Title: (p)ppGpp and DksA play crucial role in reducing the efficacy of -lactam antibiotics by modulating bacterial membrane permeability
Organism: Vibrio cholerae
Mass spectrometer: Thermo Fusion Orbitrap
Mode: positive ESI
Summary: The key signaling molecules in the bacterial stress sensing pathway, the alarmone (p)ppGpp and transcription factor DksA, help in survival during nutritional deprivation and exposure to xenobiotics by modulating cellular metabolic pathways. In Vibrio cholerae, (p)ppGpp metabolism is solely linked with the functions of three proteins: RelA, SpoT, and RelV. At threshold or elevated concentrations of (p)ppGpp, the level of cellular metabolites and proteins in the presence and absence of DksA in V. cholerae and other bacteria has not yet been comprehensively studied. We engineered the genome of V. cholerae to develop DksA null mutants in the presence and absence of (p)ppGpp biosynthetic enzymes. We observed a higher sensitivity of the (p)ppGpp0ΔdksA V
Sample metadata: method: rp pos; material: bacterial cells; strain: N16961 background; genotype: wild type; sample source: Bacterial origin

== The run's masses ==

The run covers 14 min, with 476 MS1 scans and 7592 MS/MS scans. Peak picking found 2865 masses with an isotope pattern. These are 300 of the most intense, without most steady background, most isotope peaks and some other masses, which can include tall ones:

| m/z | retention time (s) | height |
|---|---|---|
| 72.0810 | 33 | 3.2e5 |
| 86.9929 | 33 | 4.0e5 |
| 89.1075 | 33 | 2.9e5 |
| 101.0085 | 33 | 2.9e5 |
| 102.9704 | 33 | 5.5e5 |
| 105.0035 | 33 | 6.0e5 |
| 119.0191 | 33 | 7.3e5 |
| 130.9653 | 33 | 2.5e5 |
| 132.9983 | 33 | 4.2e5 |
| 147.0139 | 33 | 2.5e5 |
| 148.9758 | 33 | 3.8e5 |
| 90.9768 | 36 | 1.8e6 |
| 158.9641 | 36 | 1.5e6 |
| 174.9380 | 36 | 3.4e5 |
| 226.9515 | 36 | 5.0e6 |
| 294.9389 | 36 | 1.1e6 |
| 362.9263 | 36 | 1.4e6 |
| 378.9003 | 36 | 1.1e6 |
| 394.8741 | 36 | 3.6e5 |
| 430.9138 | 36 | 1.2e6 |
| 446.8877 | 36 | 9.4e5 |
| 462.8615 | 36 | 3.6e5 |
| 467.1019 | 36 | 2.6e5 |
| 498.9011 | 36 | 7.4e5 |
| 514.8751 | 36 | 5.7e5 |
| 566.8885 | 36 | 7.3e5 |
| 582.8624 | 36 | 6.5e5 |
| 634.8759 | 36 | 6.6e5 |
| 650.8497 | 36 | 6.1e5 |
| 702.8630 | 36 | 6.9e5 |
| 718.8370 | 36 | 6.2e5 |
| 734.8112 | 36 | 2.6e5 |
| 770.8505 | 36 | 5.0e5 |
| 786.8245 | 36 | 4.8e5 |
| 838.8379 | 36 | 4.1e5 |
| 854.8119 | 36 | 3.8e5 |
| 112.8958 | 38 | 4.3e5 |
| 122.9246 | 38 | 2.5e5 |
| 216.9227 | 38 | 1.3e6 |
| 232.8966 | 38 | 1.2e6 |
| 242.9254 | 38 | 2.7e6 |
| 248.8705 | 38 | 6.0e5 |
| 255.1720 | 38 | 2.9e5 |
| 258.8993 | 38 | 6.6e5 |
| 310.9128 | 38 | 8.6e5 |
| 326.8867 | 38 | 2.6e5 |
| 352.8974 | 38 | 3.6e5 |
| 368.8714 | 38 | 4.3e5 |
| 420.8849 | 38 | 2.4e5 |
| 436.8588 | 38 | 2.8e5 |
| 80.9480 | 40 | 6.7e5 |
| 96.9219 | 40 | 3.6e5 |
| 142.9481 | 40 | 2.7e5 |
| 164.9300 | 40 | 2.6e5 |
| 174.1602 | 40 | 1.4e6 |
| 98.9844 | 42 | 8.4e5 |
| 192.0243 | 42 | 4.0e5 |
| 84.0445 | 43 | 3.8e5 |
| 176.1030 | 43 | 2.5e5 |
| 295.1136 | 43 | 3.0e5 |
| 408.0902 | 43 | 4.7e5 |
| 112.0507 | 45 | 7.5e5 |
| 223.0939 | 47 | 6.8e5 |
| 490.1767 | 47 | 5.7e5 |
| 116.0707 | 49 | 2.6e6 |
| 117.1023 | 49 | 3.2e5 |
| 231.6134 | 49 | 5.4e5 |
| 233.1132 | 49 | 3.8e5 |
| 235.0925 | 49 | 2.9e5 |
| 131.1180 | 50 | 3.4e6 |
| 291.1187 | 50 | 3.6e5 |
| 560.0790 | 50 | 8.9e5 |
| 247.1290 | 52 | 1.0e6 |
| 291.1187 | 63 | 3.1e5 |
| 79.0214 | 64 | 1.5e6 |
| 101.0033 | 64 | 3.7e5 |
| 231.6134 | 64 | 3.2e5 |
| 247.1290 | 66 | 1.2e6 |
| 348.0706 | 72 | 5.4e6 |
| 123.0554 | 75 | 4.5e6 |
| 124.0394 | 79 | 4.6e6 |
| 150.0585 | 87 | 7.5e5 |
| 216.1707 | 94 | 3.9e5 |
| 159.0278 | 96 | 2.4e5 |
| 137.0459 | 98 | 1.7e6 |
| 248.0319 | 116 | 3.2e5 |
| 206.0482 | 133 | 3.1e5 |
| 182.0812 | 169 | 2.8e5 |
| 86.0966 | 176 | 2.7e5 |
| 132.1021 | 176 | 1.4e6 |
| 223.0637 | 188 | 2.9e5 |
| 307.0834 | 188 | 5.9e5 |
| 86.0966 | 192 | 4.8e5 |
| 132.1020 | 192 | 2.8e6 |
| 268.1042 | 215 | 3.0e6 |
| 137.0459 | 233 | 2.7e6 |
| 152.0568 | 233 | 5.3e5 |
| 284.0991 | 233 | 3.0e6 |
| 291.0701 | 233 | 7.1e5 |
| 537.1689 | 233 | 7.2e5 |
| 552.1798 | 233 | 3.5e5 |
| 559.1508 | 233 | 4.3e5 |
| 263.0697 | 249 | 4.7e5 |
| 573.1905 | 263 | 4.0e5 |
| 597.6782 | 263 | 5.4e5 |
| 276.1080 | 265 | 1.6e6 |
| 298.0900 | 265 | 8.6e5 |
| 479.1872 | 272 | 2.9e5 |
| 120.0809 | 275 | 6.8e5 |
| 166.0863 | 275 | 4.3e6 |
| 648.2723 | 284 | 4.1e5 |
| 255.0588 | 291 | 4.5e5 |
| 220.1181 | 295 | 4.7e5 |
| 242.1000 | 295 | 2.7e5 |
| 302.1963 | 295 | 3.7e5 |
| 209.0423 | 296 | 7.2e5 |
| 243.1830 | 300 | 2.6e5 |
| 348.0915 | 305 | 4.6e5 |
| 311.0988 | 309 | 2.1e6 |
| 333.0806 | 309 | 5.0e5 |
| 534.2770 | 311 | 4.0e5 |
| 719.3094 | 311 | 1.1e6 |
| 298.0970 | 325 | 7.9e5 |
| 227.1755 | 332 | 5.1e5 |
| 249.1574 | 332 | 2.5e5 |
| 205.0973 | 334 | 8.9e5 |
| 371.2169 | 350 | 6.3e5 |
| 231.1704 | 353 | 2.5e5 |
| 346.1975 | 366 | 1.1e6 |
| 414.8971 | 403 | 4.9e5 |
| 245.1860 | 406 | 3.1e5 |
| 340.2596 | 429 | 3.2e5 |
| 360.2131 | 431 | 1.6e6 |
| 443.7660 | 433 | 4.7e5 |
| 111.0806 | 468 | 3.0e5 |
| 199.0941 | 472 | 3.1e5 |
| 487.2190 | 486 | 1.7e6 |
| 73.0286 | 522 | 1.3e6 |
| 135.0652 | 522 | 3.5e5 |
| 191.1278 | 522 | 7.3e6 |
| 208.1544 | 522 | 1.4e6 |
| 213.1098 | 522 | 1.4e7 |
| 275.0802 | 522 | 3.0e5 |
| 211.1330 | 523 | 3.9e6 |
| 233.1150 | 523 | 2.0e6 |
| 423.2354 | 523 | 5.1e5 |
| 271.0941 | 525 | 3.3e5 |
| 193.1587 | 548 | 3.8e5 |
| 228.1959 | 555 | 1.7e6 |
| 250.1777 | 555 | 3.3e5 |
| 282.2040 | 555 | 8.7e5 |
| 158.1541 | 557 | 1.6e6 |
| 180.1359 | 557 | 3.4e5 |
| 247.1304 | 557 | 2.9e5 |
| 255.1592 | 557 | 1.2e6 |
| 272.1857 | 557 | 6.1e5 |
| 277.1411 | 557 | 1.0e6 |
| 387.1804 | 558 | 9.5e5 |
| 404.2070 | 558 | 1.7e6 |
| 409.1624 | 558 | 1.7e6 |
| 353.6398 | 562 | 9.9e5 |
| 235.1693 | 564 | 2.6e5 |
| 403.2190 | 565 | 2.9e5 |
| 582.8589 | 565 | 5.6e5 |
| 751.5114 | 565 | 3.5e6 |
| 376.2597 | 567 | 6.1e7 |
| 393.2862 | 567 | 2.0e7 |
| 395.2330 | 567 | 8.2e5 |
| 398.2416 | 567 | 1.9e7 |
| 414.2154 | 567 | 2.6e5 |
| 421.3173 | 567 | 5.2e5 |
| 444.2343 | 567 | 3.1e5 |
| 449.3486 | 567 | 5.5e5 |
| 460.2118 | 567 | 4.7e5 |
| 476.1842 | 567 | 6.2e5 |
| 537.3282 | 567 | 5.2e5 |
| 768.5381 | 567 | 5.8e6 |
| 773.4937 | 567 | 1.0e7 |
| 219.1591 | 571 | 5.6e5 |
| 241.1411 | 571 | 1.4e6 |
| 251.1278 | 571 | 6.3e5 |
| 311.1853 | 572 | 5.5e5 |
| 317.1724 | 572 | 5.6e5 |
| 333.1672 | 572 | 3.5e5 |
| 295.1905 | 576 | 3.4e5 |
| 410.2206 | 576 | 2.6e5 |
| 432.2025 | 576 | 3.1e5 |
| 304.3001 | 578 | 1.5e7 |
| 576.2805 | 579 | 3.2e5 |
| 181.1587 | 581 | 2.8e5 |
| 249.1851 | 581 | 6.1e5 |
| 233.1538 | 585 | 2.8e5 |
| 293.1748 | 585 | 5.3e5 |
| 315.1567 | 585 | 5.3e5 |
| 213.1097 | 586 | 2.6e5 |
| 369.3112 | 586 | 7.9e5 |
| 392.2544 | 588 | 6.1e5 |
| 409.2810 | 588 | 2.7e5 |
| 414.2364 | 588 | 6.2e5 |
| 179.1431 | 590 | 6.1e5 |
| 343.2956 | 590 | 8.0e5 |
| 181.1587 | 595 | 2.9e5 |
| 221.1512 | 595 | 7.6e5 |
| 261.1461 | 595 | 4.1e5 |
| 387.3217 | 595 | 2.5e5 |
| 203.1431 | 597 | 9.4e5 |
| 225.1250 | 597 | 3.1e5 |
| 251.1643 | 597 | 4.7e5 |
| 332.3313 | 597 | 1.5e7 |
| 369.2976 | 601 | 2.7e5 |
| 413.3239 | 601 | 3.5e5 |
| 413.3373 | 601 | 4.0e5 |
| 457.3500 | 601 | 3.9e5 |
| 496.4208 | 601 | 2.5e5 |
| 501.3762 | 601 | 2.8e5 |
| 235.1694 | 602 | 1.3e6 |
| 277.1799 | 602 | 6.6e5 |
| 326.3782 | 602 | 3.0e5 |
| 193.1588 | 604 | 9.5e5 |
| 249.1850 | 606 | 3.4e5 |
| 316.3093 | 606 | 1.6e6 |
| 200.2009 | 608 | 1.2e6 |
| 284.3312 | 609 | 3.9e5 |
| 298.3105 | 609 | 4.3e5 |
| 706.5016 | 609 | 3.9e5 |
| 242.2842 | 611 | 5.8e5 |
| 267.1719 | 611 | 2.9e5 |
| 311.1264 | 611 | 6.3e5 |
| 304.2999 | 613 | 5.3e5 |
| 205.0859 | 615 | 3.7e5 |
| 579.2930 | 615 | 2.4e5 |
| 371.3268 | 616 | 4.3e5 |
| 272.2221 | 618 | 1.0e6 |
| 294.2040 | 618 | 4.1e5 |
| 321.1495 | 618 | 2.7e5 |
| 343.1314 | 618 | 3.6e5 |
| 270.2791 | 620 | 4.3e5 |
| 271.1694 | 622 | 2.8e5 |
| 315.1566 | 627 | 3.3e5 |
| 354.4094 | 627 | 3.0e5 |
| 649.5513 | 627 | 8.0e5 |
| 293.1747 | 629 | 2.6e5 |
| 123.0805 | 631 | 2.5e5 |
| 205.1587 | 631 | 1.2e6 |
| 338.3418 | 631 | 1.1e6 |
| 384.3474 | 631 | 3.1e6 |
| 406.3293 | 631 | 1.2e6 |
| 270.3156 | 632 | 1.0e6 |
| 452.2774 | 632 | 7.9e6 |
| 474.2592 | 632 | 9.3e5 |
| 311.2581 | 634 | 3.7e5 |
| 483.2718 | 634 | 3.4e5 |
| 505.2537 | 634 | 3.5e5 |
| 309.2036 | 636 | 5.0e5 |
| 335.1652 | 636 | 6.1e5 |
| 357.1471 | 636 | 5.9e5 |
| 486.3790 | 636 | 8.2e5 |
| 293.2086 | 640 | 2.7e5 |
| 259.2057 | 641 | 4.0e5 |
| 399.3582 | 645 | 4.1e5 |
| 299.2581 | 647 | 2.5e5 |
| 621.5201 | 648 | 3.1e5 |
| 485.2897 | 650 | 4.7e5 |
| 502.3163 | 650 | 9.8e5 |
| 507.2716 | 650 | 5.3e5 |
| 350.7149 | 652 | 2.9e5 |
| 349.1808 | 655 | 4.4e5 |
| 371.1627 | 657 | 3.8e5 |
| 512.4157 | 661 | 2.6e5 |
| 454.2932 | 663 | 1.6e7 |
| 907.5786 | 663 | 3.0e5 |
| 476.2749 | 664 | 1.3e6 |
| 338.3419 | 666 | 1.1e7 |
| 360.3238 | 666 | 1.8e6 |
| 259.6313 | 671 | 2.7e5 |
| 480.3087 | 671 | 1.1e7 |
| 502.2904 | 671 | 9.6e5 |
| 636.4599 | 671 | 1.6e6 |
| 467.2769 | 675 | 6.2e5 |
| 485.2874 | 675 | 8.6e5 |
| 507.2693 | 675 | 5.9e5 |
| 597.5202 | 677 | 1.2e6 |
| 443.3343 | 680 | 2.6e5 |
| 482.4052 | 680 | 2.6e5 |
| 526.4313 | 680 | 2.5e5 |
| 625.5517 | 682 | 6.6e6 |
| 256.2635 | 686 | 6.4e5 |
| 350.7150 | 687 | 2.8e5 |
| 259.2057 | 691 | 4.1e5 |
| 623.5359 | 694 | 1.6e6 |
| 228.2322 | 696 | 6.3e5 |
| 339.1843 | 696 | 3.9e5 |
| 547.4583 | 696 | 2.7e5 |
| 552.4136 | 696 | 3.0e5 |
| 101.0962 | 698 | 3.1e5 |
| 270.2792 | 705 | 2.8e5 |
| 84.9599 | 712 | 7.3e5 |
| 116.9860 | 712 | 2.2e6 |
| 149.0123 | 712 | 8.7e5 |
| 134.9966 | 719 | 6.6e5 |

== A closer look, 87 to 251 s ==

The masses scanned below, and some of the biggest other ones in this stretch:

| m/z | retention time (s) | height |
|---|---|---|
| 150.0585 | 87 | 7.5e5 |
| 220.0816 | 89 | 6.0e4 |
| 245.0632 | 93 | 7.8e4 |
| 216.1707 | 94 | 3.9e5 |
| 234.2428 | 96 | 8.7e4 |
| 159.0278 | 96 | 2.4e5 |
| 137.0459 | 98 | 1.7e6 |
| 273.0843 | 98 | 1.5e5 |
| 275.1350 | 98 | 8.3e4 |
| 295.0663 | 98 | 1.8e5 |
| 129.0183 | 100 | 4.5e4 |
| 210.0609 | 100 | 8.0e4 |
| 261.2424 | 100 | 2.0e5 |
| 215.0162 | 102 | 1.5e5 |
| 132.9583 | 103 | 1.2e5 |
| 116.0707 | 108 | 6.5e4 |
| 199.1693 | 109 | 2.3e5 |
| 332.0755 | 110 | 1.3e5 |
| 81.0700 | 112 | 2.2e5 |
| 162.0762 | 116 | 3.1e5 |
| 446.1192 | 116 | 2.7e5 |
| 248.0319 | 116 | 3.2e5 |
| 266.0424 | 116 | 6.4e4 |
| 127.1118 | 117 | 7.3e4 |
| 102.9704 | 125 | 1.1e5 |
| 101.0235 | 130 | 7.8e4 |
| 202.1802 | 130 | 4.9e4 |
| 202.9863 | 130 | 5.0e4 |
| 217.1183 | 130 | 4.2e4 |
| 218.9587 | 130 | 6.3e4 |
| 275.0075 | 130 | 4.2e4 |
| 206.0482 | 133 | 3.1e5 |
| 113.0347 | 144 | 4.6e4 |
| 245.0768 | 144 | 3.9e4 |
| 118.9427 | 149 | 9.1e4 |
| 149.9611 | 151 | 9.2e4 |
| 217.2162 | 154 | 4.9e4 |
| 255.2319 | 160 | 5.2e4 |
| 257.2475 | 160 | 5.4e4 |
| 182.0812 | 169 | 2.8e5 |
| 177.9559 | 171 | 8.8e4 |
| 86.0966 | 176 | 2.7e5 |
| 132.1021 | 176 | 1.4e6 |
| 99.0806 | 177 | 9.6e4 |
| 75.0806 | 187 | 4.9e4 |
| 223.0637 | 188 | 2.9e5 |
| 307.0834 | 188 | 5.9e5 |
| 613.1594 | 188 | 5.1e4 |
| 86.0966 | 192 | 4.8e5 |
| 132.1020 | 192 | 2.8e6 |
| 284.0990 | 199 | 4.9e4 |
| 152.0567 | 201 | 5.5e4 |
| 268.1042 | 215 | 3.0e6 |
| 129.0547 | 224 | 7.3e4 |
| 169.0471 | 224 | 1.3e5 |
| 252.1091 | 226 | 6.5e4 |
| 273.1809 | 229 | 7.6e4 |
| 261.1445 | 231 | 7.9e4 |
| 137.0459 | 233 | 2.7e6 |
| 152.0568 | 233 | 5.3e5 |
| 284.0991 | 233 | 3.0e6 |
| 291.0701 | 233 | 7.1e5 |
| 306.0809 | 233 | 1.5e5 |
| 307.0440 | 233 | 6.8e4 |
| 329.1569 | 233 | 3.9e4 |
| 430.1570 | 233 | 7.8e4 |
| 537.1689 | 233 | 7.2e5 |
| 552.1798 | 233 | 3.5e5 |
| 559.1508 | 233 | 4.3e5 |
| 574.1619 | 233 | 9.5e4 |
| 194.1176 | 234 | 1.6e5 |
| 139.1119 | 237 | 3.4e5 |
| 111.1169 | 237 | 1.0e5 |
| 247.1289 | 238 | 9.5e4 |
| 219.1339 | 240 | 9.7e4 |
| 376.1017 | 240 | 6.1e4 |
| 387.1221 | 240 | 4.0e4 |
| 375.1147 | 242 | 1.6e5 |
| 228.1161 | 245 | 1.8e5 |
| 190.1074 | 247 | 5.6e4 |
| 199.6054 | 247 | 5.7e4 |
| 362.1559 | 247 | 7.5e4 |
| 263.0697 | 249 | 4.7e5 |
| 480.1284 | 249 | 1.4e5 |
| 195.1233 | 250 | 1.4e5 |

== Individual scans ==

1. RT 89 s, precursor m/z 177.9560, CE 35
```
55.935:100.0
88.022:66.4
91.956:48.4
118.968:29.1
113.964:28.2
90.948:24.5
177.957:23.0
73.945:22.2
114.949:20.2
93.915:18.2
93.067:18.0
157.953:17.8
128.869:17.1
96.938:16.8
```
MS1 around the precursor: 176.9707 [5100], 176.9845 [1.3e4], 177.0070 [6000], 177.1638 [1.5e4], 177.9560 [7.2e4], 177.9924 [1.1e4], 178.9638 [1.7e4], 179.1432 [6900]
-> Reads as inorganic or metal-containing ion.

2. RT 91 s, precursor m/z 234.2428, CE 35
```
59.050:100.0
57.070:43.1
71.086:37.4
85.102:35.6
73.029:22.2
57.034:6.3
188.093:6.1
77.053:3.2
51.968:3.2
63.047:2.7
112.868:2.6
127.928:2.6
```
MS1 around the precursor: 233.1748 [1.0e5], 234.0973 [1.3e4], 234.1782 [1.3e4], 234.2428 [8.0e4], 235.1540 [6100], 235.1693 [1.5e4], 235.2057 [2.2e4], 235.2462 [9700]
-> C13H32NO2+; most likely C13H28O2 as [M+NH4]+. No structure assigned. Likely class: Organooxygen compounds.
Peak formulas, by exact mass: m/z 57.034 C3H5O+ | m/z 57.070 C4H9+ | m/z 59.050 C3H7O+ | m/z 71.086 C5H11+ | m/z 85.102 C6H13+

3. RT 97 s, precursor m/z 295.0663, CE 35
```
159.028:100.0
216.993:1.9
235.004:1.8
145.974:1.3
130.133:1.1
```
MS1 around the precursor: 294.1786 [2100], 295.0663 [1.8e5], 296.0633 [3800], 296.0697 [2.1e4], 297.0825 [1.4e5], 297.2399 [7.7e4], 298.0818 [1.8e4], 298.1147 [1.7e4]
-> Composition C10H8N8NaO2+; not identified further. Another ion of the same compound would help confirm this.
Peak formulas, by exact mass: m/z 159.028 C5H4N4NaO+ (C5H4N4O lost)

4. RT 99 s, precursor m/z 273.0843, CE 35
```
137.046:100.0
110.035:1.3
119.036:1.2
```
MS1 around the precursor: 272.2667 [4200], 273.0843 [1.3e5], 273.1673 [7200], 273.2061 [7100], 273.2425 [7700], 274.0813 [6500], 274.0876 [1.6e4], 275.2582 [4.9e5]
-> Composition C10H9N8O2+; not identified further. Likely class: Imidazopyrimidines.
Peak formulas, by exact mass: m/z 137.046 C5H5N4O+ (C5H4N4O lost)

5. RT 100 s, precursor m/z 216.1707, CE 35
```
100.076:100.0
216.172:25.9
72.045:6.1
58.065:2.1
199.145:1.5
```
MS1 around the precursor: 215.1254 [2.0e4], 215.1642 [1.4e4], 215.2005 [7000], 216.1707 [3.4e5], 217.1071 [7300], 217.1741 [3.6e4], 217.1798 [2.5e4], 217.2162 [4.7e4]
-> Composition C10H22N3O2+; not identified further.
Peak formulas, by exact mass: m/z 72.045 C3H6NO+ (C7H16N2O lost) | m/z 100.076 C5H10NO+ (C5H12N2O lost) | m/z 216.172 C10H22N3O2+ (precursor)

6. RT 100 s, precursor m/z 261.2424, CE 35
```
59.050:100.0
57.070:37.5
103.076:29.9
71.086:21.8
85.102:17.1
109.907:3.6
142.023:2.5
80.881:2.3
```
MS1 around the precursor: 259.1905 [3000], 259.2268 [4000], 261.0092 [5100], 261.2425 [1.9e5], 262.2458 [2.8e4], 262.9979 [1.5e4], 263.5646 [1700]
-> C15H33O3+; most likely C15H32O3 as [M+H]+. No structure assigned. Likely class: Organooxygen compounds.
Possible structures for C15H32O3 [M+H]+ (probability): 1-[2-(2-methoxyethoxy)ethoxy]decane, CCCCCCCCCCOCCOCCOC (45%) | none of these (55%)
Peak formulas, by exact mass: m/z 57.070 C4H9+ | m/z 59.050 C3H7O+ | m/z 71.086 C5H11+ (C10H22O3 lost) | m/z 85.102 C6H13+ (C9H20O3 lost) | m/z 103.076 C5H11O2+ (C10H22O lost)

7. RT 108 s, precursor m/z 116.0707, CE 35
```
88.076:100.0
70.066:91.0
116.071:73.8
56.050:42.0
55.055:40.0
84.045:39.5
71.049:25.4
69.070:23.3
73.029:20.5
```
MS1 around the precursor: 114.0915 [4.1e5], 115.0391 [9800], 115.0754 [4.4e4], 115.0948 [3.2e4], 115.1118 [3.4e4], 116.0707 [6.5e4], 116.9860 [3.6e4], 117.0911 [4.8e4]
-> Composition C5H10NO2+; not identified further.
Peak formulas, by exact mass: m/z 55.055 C4H7+ (CH3NO2 lost) | m/z 56.050 C3H6N+ (C2H4O2 lost) | m/z 70.066 C4H8N+ (CH2O2 lost) | m/z 71.049 C4H7O+ (CH3NO lost) | m/z 73.029 C3H5O2+ (C2H5N lost) | m/z 84.045 C4H6NO+ (CH4O lost) | m/z 88.076 C4H10NO+ (CO lost) | m/z 116.071 C5H10NO2+ (precursor)

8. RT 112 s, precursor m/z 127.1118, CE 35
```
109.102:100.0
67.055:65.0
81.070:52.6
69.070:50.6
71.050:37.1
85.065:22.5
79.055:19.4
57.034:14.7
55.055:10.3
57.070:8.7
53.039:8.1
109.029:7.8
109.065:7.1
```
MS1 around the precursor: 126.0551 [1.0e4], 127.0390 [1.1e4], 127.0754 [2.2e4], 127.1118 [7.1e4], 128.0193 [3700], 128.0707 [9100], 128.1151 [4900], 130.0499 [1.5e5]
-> C8H15O+; most likely C8H14O as [M+H]+. No structure assigned.
Peak formulas, by exact mass: m/z 53.039 C4H5+ (C4H10O lost) | m/z 55.055 C4H7+ (C4H8O lost) | m/z 57.034 C3H5O+ (C5H10 lost) | m/z 57.070 C4H9+ (C4H6O lost) | m/z 67.055 C5H7+ (C3H8O lost) | m/z 69.070 C5H9+ (C3H6O lost) | m/z 71.050 C4H7O+ (C4H8 lost) | m/z 79.055 C6H7+ | m/z 81.070 C6H9+ (C2H6O lost) | m/z 85.065 C5H9O+ (C3H6 lost) | m/z 109.102 C8H13+ (H2O lost)

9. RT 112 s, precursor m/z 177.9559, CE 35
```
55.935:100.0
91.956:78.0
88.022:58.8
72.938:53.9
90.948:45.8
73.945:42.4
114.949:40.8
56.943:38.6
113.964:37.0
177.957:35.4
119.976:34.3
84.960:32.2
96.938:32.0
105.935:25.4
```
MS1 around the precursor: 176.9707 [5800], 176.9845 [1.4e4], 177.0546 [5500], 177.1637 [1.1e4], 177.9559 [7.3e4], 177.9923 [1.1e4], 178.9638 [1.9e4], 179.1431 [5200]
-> Reads as inorganic or metal-containing ion.

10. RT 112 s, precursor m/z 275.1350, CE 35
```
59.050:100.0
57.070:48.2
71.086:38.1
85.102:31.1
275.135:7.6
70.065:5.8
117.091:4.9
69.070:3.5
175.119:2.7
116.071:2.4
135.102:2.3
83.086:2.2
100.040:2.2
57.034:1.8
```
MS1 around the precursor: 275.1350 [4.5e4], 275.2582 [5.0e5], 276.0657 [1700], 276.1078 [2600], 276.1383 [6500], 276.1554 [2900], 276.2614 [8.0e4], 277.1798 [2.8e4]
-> Best ion formula, uncertain: C10H19N4O5+. This spectrum alone may not be enough to confirm it. The spectrum may be mixed.
Peak formulas, by exact mass: m/z 57.070 C4H9+ | m/z 59.050 C3H7O+ | m/z 70.065 C4H8N+ | m/z 71.086 C5H11+ | m/z 85.102 C6H13+ (C4H6N4O5 lost) | m/z 117.091 C6H13O2+ (C4H6N4O3 lost) | m/z 275.135 C10H19N4O5+ (precursor)

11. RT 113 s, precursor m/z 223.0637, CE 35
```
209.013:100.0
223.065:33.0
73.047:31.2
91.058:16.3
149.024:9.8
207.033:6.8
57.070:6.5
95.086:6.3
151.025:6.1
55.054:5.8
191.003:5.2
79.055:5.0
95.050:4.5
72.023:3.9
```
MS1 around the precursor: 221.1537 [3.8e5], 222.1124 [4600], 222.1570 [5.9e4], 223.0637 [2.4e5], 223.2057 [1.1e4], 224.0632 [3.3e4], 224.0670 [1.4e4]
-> Reads as metal adduct ion.

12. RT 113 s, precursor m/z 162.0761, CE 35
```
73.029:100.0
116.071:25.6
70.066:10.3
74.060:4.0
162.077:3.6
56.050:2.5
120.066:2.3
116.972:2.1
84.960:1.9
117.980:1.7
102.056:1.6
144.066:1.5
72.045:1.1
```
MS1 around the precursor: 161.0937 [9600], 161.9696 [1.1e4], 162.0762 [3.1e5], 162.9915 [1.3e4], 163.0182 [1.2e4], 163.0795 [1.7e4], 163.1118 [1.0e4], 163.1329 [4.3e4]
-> Composition C6H12NO4+; not identified further.
Peak formulas, by exact mass: m/z 70.066 C4H8N+ (C2H4O4 lost) | m/z 73.029 C3H5O2+ (C3H7NO2 lost) | m/z 116.071 C5H10NO2+ (CH2O2 lost) | m/z 162.077 C6H12NO4+ (precursor)

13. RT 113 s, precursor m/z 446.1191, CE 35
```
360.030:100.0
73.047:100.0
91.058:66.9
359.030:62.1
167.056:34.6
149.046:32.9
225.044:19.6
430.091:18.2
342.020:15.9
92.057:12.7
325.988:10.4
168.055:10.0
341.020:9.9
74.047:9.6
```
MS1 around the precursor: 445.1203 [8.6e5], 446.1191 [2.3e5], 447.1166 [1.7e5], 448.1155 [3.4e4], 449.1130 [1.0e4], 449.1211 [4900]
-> Reads as siloxane background ion.

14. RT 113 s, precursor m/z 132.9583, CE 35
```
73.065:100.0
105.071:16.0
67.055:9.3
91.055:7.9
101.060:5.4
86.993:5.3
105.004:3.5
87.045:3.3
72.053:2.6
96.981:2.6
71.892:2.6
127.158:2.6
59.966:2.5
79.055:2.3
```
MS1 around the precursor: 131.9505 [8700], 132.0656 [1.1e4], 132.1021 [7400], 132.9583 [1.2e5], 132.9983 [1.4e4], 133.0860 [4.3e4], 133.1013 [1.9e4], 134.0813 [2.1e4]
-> Formula: undetermined. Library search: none.

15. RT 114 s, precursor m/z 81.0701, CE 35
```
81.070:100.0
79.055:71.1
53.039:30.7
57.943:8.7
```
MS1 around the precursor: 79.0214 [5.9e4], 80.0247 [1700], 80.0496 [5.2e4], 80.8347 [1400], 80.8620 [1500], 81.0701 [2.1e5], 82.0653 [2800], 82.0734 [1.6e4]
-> Best ion formula, uncertain: C6H9+.

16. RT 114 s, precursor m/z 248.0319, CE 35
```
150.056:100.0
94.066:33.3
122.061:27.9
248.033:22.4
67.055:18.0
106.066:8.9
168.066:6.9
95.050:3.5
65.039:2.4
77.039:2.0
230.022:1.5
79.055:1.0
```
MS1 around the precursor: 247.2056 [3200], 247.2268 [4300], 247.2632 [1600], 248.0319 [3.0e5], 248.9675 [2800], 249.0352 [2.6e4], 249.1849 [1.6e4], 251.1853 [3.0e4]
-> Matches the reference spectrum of Pyridoxal 5'-phosphate. Formula C8H10NO6P, ion [M+H]+, structure Cc1ncc(COP(=O)(O)O)c(C=O)c1O. Compound class: Organoheterocyclic compounds > Pyridines and derivatives.
Peak formulas, by exact mass: m/z 65.039 C5H5+ (C3H6NO6P lost) | m/z 67.055 C5H7+ (C3H4NO6P lost) | m/z 79.055 C6H7+ (C2H4NO6P lost) | m/z 94.066 C6H8N+ (C2H3O6P lost) | m/z 95.050 C6H7O+ (C2H4NO5P lost) | m/z 106.066 C7H8N+ (CH3O6P lost) | m/z 122.061 C7H8NO+ (CH3O5P lost) | m/z 150.056 C8H8NO2+ (piece *Cc1cnc(C)c(O)c1C=O) | m/z 168.066 C8H10NO3+ (piece *OCc1cnc(C)c(O)c1C=O) | m/z 230.022 C8H9NO5P+ (H2O lost) | m/z 248.033 C8H11NO6P+ (precursor)

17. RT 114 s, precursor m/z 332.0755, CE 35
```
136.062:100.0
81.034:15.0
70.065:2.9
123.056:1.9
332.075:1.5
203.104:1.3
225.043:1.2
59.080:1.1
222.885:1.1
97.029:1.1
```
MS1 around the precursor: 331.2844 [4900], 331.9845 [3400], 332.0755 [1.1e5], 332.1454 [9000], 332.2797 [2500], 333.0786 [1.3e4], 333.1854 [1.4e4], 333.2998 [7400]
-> Likely Deoxyadenosine monophosphate, Nc1ncnc2c1ncn2C1CC(O)C(COP(=O)(O)O)O1 (C10H14N5O6P, [M+H]+).
Possible structures for C10H14N5O6P [M+H]+ (probability): Deoxyadenosine monophosphate, Nc1ncnc2c1ncn2C1CC(O)C(COP(=O)(O)O)O1 (88%) | none of these (12%)
Peak formulas, by exact mass: m/z 81.034 C5H5O+ | m/z 136.062 C5H6N5+ protonated adenine | m/z 332.075 C10H15N5O6P+ (precursor)

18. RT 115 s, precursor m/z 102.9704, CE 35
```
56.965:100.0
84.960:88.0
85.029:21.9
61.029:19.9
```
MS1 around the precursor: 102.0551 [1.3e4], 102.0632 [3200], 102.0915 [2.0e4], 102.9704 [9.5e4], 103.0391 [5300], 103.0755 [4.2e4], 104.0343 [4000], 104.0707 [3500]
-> Reads as inorganic or metal-containing ion. A better scan would help confirm this.

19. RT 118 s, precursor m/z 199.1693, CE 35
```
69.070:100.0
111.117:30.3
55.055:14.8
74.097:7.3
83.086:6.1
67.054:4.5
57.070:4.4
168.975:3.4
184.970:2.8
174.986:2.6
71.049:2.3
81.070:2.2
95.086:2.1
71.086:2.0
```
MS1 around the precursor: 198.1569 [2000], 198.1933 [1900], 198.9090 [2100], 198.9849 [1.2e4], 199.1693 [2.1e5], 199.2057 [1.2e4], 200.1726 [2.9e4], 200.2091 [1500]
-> Composition C12H23O2+; not identified further.
Peak formulas, by exact mass: m/z 55.055 C4H7+ (C8H16O2 lost) | m/z 57.070 C4H9+ (C8H14O2 lost) | m/z 67.054 C5H7+ (C7H16O2 lost) | m/z 69.070 C5H9+ (C7H14O2 lost) | m/z 83.086 C6H11+ (C6H12O2 lost) | m/z 111.117 C8H15+ (C4H8O2 lost)

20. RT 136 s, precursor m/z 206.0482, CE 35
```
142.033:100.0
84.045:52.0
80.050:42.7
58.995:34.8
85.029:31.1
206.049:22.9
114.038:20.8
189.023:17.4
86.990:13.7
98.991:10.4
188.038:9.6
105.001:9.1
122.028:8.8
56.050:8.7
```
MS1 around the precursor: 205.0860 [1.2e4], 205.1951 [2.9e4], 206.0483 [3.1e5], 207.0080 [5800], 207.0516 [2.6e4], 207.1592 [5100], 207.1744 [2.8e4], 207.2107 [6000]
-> C7H12NO4S+; most likely C7H11NO4S as [M+H]+. No structure assigned. Likely class: Carboxylic acids and derivatives.
Possible structures for C7H11NO4S [M+H]+ (probability): 4-[[(1R)-1-carboxy-2-sulfanylethyl]amino]but-2-enoic acid, O=C(O)C=CCNC(CS)C(=O)O (17%) | O=C(O)CCC1NC(C(=O)O)CS1 (in silico) (13%) | 4-[(2R)-2-amino-2-carboxyethyl]sulfanylbut-2-enoic acid, NC(CSCC=CC(=O)O)C(=O)O (4%) | none of these (66%)
Peak formulas, by exact mass: m/z 56.050 C3H6N+ (C4H6O4S lost) | m/z 58.995 C2H3S+ (C5H9NO4 lost) | m/z 80.050 C5H6N+ (C2H6O4S lost) | m/z 84.045 C4H6NO+ (C3H6O3S lost) | m/z 85.029 C4H5O2+ (C3H7NO2S lost) | m/z 86.990 C3H3OS+ (C4H9NO3 lost) | m/z 98.991 C4H3OS+ (C3H9NO3 lost) | m/z 105.001 C3H5O2S+ (C4H7NO2 lost) | m/z 114.038 C5H8NS+ (C2H4O4 lost) | m/z 122.028 C3H8NO2S+ (C4H4O2 lost) | m/z 142.033 C6H8NOS+ (CH2O2 + H2O lost) | m/z 188.038 C7H10NO3S+ (H2O lost) | m/z 189.023 C7H9O4S+ (NH3 lost) | m/z 206.049 C7H12NO4S+ (precursor)

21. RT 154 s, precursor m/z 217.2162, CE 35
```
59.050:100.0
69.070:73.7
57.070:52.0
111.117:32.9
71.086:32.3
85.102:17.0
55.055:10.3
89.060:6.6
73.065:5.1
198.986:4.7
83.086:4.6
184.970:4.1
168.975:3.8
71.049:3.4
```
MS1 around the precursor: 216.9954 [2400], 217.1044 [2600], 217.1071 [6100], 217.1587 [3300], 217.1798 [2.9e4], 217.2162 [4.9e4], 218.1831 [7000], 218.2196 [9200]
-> C13H29O2+; most likely C13H28O2 as [M+H]+. No structure assigned.
Peak formulas, by exact mass: m/z 55.055 C4H7+ | m/z 57.070 C4H9+ (C9H20O2 lost) | m/z 59.050 C3H7O+ (C10H22O lost) | m/z 69.070 C5H9+ | m/z 71.086 C5H11+ (C8H18O2 lost) | m/z 73.065 C4H9O+ (C9H20O lost) | m/z 83.086 C6H11+ | m/z 85.102 C6H13+ (C7H16O2 lost) | m/z 111.117 C8H15+

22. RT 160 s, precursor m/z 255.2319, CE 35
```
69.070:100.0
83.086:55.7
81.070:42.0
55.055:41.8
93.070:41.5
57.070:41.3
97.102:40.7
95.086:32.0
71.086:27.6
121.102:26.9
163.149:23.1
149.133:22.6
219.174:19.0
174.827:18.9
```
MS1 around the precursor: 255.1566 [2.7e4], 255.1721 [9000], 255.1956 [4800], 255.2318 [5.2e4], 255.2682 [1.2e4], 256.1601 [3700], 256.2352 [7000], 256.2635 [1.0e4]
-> Composition C16H31O2+; not identified further.
Peak formulas, by exact mass: m/z 55.055 C4H7+ | m/z 57.070 C4H9+ (C12H22O2 lost) | m/z 69.070 C5H9+ (C11H22O2 lost) | m/z 71.086 C5H11+ (C11H20O2 lost) | m/z 81.070 C6H9+ (C10H22O2 lost) | m/z 83.086 C6H11+ (C10H20O2 lost) | m/z 93.070 C7H9+ | m/z 95.086 C7H11+ (C9H20O2 lost) | m/z 97.102 C7H13+ (C9H18O2 lost) | m/z 121.102 C9H13+

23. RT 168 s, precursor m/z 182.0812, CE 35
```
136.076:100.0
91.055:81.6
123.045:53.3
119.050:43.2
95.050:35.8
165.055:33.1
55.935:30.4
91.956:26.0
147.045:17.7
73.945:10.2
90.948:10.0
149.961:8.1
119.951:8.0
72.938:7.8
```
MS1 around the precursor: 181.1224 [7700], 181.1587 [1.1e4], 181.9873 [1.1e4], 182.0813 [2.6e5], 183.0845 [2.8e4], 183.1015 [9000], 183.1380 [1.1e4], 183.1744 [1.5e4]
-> Level 3: C9H11NO3 | [M+H]+ | Tyrosine or isomer | NC(Cc1ccc(O)cc1)C(=O)O. Belongs to Carboxylic acids and derivatives.
Peak formulas, by exact mass: m/z 91.055 C7H7+ (C2H5NO3 lost) | m/z 95.050 C6H7O+ (C3H5NO2 lost) | m/z 119.050 C8H7O+ (CH5NO2 lost) | m/z 123.045 C7H7O2+ (C2H5NO lost) | m/z 136.076 C8H10NO+ (CH2O2 lost) | m/z 147.045 C9H7O2+ (H2O + NH3 lost) | m/z 165.055 C9H9O3+ (NH3 lost)

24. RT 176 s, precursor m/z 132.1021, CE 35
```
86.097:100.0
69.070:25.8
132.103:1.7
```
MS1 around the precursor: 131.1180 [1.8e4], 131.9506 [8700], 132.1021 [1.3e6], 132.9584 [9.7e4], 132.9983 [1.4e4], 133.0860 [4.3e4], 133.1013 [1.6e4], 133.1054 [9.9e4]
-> C6H14NO2+; most likely C6H13NO2 as [M+H]+. No structure assigned. Likely class: Carboxylic acids and derivatives.
Possible structures for C6H13NO2 [M+H]+ (probability): Isoleucine, CCC(C)C(N)C(=O)O (22%) | Norleucine, CCCCC(N)C(=O)O (7%) | none of these (71%)
Peak formulas, by exact mass: m/z 69.070 C5H9+ (CH5NO2 lost) | m/z 86.097 C5H12N+ (CH2O2 lost) | m/z 132.103 C6H14NO2+ (precursor)

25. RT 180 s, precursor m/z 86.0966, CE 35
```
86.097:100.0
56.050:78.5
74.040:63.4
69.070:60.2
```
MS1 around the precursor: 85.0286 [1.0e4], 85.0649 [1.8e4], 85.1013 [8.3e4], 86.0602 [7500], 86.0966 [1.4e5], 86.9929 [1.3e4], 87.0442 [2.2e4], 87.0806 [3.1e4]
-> Comes out with scan 24, which has this ion among its fragments, so it may be a piece formed before the scan. Going by this scan only: Composition C5H12N+; not identified further. Likely class: Organonitrogen compounds. Possibly formed in the source.
Peak formulas, by exact mass: m/z 56.050 C3H6N+ (C2H6 lost) | m/z 69.070 C5H9+ (NH3 lost) | m/z 86.097 C5H12N+ (precursor)

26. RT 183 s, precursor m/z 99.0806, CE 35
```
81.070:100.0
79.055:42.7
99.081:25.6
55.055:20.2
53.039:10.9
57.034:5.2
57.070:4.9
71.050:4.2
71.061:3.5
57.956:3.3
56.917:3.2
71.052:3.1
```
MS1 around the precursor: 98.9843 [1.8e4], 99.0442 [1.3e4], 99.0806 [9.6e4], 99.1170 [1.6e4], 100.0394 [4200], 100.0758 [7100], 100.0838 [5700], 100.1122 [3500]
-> C6H11O+; most likely C6H10O as [M+H]+. No structure assigned.
Possible structures for C6H10O [M+H]+ (probability): Cyclohexanone, O=C1CCCCC1 (21%) | 3-methylcyclopentanone, CC1CCC(=O)C1 (8%) | 4-hexen-3-one, CC=CC(=O)CC (7%) | none of these (64%)
Peak formulas, by exact mass: m/z 53.039 C4H5+ (C2H6O lost) | m/z 55.055 C4H7+ (C2H4O lost) | m/z 57.034 C3H5O+ (C3H6 lost) | m/z 57.070 C4H9+ (C2H2O lost) | m/z 71.050 C4H7O+ (C2H4 lost) | m/z 81.070 C6H9+ (H2O lost) | m/z 99.081 C6H11O+ (precursor)

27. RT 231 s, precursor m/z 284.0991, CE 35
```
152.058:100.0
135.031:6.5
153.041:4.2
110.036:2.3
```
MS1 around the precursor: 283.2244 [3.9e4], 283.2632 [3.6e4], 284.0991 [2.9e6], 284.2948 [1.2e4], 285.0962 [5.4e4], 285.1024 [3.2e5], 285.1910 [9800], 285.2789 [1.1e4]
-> C10H14N5O5+; most likely C10H13N5O5 as [M+H]+. No structure assigned. Likely class: Purine nucleosides.
Possible structures for C10H13N5O5 [M+H]+ (probability): Guanosine, Nc1nc2c(ncn2C2OC(CO)C(O)C2O)c(=O)[nH]1 (43%) | none of these (57%)
Peak formulas, by exact mass: m/z 135.031 C5H3N4O+ (C5H11NO4 lost) | m/z 152.058 C5H6N5O+ (C5H8O4 lost) | m/z 153.041 C5H5N4O2+ (C5H9NO3 lost)

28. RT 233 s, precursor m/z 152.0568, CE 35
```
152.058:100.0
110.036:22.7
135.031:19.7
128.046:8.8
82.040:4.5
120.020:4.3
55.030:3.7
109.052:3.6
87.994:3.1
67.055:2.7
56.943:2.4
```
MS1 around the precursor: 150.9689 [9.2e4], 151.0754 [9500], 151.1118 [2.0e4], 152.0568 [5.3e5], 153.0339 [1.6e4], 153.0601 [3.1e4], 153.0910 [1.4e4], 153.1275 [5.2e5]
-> Comes out with scan 27, which has this ion among its fragments, so it may be a piece broken off in the ion source. From this scan alone: Composition C5H6N5O+; not identified further. Likely class: Imidazopyrimidines.
Peak formulas, by exact mass: m/z 55.030 C2H3N2+ (C3H3N3O lost) | m/z 82.040 C3H4N3+ (C2H2N2O lost) | m/z 109.052 C4H5N4+ (HNCO lost) | m/z 110.036 C4H4N3O+ (CH2N2 lost) | m/z 135.031 C5H3N4O+ (NH3 lost) | m/z 152.058 C5H6N5O+ (precursor)

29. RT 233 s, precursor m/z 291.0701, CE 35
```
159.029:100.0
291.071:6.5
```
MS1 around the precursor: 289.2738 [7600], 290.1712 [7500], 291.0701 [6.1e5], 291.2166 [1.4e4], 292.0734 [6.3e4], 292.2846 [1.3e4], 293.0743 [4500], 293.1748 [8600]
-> Likely Inosine, O=c1nc[nH]c2c1ncn2C1OC(CO)C(O)C1O (C10H12N4O5, [M+Na]+). A better scan would help confirm this.
Possible structures for C10H12N4O5 [M+Na]+ (probability): Inosine, O=c1nc[nH]c2c1ncn2C1OC(CO)C(O)C1O (73%) | O=C1N=CN=C2C1C=NN2C1OC(CO)C(O)C1O (5%) | none of these (22%)
Peak formulas, by exact mass: m/z 159.029 C5H4N4NaO+ (C5H8O4 lost) | m/z 291.071 C10H12N4NaO5+ (precursor)

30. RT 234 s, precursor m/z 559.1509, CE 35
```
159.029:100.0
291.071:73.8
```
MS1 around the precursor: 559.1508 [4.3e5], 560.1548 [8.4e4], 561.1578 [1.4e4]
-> Elutes with scan 29, and the two masses fit one molecule, C10H12N4O5, as [M+Na]+ there and [2M+Na]+ here. The ion is then C20H24N8NaO10+.
Peak formulas, by exact mass: m/z 159.029 C5H4N4NaO+ | m/z 291.071 C10H12N4NaO5+

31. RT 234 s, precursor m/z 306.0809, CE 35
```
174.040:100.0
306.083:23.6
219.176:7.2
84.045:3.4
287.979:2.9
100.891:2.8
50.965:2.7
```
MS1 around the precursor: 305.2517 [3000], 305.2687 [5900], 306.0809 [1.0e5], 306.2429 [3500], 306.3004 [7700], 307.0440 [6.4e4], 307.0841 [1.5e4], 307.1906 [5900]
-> Appears at about the same time as scan 27, and together they fit one molecule, C10H13N5O5, as [M+H]+ there and [M+Na]+ here. [M+Na]+ of C10H13N5O5; best candidate, uncertain: Guanosine, Nc1nc2c(ncn2C2OC(CO)C(O)C2O)c(=O)[nH]1.
Possible structures for C10H13N5O5 [M+Na]+ (probability): Guanosine, Nc1nc2c(ncn2C2OC(CO)C(O)C2O)c(=O)[nH]1 (56%) | none of these (44%)
Peak formulas, by exact mass: m/z 174.040 C5H5N5NaO+ (C5H8O4 lost) | m/z 306.083 C10H13N5NaO5+ (precursor)

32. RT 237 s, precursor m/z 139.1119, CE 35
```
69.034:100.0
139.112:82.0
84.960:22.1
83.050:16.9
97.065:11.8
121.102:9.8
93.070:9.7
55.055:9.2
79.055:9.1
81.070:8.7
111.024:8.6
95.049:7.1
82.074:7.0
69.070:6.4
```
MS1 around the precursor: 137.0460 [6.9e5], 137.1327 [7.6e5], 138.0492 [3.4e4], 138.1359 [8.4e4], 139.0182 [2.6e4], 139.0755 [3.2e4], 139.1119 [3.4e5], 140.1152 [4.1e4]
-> C9H15O+; most likely C9H14O as [M+H]+. No structure assigned. Likely class: Organooxygen compounds.
Possible structures for C9H14O [M+H]+ (probability): Isophorone, CC1=CC(=O)CC(C)(C)C1 (49%) | 3,4,5-trimethylcyclohex-2-en-1-one, CC1=CC(=O)CC(C)C1C (9%) | 3,5-dimethylcyclohept-2-en-1-one, CC1=CC(=O)CCC(C)C1 (5%) | 5-ethyl-3-methylcyclohex-2-en-1-one, CCC1CC(=O)C=C(C)C1 (5%) | none of these (32%)
Peak formulas, by exact mass: m/z 55.055 C4H7+ (C5H8O lost) | m/z 69.034 C4H5O+ (C5H10 lost) | m/z 69.070 C5H9+ (C4H6O lost) | m/z 79.055 C6H7+ (C3H8O lost) | m/z 81.070 C6H9+ (C3H6O lost) | m/z 83.050 C5H7O+ (C4H8 lost) | m/z 93.070 C7H9+ (C2H6O lost) | m/z 95.049 C6H7O+ (C3H8 lost) | m/z 97.065 C6H9O+ (C3H6 lost) | m/z 121.102 C9H13+ (H2O lost) | m/z 139.112 C9H15O+ (precursor)

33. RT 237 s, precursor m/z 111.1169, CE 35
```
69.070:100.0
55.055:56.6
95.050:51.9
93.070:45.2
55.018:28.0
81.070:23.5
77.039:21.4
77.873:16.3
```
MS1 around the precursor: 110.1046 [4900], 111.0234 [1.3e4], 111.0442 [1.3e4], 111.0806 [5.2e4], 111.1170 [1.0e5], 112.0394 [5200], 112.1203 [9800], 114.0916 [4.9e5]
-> Composition C8H15+; not identified further.
Peak formulas, by exact mass: m/z 55.055 C4H7+ (C4H8 lost) | m/z 69.070 C5H9+ (C3H6 lost) | m/z 81.070 C6H9+ (C2H6 lost)

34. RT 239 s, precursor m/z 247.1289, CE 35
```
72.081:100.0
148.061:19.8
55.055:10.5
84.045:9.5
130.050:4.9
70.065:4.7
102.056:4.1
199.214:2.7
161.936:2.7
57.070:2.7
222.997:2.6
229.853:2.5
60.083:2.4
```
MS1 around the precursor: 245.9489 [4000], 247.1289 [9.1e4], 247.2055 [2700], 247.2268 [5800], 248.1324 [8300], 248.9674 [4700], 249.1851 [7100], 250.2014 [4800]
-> [M+H]+, C10H18N2O5, CC(C)C(N)C(=O)NC(CCC(=O)O)C(=O)O, Val-Glu [level 2] No standard was run, so an isomer is possible. Class: Organic acids and derivatives > Carboxylic acids and derivatives.
Peak formulas, by exact mass: m/z 55.055 C4H7+ (C6H12N2O5 lost) | m/z 72.081 C4H10N+ valine immonium | m/z 84.045 C4H6NO+ (C6H13NO4 lost) | m/z 102.056 C4H8NO2+ (C6H11NO3 lost) | m/z 130.050 C5H8NO3+ (C5H11NO2 lost) | m/z 148.061 C5H10NO4+ (piece *NC(CCC(=O)O)C(=O)O)

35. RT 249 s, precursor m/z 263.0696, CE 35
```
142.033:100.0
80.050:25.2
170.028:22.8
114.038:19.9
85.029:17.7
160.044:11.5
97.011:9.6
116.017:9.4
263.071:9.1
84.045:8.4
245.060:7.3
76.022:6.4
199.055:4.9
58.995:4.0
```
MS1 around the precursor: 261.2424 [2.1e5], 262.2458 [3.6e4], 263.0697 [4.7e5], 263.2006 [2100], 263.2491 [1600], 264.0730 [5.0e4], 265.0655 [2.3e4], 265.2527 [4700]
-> Composition C9H15N2O5S+; not identified further. Likely class: Carboxylic acids and derivatives.
Possible structures for C9H16N2O6S [M+H-H2O]+ (probability): O=C(O)CCC(O)NC(CS)C(=O)NCC(=O)O (in silico) (16%) | none of these (84%)
Peak formulas, by exact mass: m/z 58.995 C2H3S+ | m/z 76.022 C2H6NS+ (C7H9NO5 lost) | m/z 80.050 C5H6N+ (C4H9NO5S lost) | m/z 84.045 C4H6NO+ (C5H9NO4S lost) | m/z 85.029 C4H5O2+ (C5H10N2O3S lost) | m/z 97.011 C5H5S+ (C4H10N2O5 lost) | m/z 114.038 C5H8NS+ (C4H7NO5 lost) | m/z 116.017 C4H6NOS+ (C5H9NO4 lost) | m/z 142.033 C6H8NOS+ (C3H7NO4 lost) | m/z 160.044 C6H10NO2S+ (C3H5NO3 lost) | m/z 170.028 C7H8NO2S+ (C2H7NO3 lost) | m/z 199.055 C8H11N2O2S+ (CH2O2 + H2O lost) | m/z 245.060 C9H13N2O4S+ (H2O lost) | m/z 263.071 C9H15N2O5S+ (precursor)

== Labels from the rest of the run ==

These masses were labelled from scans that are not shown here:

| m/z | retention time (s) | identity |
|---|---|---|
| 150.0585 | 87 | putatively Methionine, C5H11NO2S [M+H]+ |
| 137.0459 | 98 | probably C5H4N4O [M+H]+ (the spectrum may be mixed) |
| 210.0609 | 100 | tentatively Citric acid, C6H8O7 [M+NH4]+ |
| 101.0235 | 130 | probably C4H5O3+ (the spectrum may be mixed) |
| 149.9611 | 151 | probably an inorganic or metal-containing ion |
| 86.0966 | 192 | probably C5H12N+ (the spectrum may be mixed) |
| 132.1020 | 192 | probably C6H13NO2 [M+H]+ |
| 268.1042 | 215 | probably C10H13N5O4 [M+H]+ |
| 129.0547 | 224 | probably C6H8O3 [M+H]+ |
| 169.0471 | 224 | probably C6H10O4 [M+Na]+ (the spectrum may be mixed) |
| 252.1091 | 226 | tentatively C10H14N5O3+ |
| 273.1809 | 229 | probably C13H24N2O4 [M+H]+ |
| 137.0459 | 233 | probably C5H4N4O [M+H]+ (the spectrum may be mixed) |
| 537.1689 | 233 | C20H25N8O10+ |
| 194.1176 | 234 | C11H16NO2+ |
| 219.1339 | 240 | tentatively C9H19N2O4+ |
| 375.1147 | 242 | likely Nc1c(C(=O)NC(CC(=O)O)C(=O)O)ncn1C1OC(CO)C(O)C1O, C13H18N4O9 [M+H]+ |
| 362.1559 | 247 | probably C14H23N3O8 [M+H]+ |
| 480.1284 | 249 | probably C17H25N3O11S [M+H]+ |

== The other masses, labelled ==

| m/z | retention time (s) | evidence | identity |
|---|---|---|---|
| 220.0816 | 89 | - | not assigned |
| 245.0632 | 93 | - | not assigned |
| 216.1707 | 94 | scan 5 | C10H22N3O2+ |
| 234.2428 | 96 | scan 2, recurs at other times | probably C13H28O2 [M+NH4]+ (perhaps background, or a peak's tail) |
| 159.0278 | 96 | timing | probably [M+Na]+ of the molecule that gives 137.0459 (C5H4N4O) |
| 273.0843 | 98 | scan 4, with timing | probably [2M+H]+ of the molecule that gives 137.0459 (C5H4N4O) |
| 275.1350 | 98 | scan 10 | tentatively C10H19N4O5+ (the spectrum may be mixed) |
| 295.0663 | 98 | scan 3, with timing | probably [2M+Na]+ of the molecule that gives 137.0459 (C5H4N4O) |
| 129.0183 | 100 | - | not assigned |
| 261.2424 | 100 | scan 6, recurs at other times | probably C15H32O3 [M+H]+ (perhaps background, or a peak's tail) |
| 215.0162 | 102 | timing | probably [M+Na]+ of the molecule that gives 210.0609 (tentatively Citric acid) |
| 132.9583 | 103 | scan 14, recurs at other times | not assigned (perhaps background, or a peak's tail) |
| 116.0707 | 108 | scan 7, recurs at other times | C5H10NO2+ (perhaps background, or a peak's tail) |
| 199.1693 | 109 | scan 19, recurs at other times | C12H23O2+ (perhaps background, or a peak's tail) |
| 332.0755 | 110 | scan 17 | likely Deoxyadenosine monophosphate, C10H14N5O6P [M+H]+ |
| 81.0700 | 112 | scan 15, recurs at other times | tentatively C6H9+ (perhaps background, or a peak's tail) |
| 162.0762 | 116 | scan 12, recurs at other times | C6H12NO4+ (perhaps background, or a peak's tail) |
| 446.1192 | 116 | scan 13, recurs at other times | probably a siloxane background ion (perhaps background, or a peak's tail) |
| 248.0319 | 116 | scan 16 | putatively Pyridoxal 5'-phosphate, C8H10NO6P [M+H]+ |
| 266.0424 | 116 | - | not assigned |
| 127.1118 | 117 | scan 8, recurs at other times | probably C8H14O [M+H]+ (perhaps background, or a peak's tail) |
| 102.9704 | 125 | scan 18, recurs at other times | probably an inorganic or metal-containing ion (perhaps background, or a peak's tail) |
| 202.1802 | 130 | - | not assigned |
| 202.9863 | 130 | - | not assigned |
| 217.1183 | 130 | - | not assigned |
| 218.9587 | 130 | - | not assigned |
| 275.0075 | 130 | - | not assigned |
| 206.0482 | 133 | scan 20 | probably C7H11NO4S [M+H]+ |
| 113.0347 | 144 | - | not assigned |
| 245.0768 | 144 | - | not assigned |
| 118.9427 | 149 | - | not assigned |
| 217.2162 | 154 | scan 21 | probably C13H28O2 [M+H]+ |
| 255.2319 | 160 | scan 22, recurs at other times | C16H31O2+ (perhaps background, or a peak's tail) |
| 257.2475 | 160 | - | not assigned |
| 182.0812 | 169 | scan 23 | tentatively Tyrosine or an isomer, C9H11NO3 [M+H]+ |
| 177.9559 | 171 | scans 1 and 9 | probably an inorganic or metal-containing ion |
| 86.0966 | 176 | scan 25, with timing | C5H12N+, probably an in-source fragment of the molecule that gives 132.1021 (C6H13NO2) |
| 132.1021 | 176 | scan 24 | probably C6H13NO2 [M+H]+ |
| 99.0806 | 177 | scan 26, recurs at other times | probably C6H10O [M+H]+ (perhaps background, or a peak's tail) |
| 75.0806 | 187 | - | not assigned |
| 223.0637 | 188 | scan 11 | probably a metal adduct ion |
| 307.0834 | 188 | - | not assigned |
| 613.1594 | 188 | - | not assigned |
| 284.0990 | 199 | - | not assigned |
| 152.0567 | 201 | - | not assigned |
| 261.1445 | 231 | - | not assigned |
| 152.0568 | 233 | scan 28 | C5H6N5O+ |
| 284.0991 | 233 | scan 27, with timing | probably [M+H]+ of the molecule that gives 306.0809 (tentatively Guanosine) |
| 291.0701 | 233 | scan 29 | likely Inosine, C10H12N4O5 [M+Na]+ |
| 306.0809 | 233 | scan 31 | tentatively Guanosine, C10H13N5O5 [M+Na]+ |
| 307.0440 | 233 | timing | probably [M+K]+ of the molecule that gives 291.0701 (likely Inosine) |
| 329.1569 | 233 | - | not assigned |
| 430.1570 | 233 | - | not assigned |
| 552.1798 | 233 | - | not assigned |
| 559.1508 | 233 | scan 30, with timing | probably [2M+Na]+ of the molecule that gives 291.0701 (likely Inosine) |
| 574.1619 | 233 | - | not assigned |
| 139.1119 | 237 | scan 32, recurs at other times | probably C9H14O [M+H]+ (perhaps background, or a peak's tail) |
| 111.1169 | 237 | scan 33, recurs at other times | C8H15+ (perhaps background, or a peak's tail) |
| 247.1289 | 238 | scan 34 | putatively Val-Glu, C10H18N2O5 [M+H]+ |
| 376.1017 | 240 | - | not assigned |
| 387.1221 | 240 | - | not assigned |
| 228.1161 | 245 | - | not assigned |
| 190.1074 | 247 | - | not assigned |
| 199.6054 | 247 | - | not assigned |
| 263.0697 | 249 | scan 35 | C9H15N2O5S+ |
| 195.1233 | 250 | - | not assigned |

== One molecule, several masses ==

- At 98 s, 4 masses probably come from one molecule, C5H4N4O: 137.0459 [M+H]+, 159.0278 [M+Na]+, 273.0843 [2M+H]+ and 295.0663 [2M+Na]+.
- At 100 s, 2 masses probably come from one molecule, tentatively Citric acid (C6H8O7): 210.0609 [M+NH4]+ and 215.0162 [M+Na]+.
- At 176 s, 2 masses probably come from one molecule, C6H13NO2: 132.1021 [M+H]+ and 86.0966 fragment.
- At 233 s, 3 masses probably come from one molecule, likely Inosine (C10H12N4O5): 291.0701 [M+Na]+, 307.0440 [M+K]+ and 559.1508 [2M+Na]+.
- At 233 s, 2 masses probably come from one molecule, tentatively Guanosine (C10H13N5O5): 306.0809 [M+Na]+ and 284.0991 [M+H]+.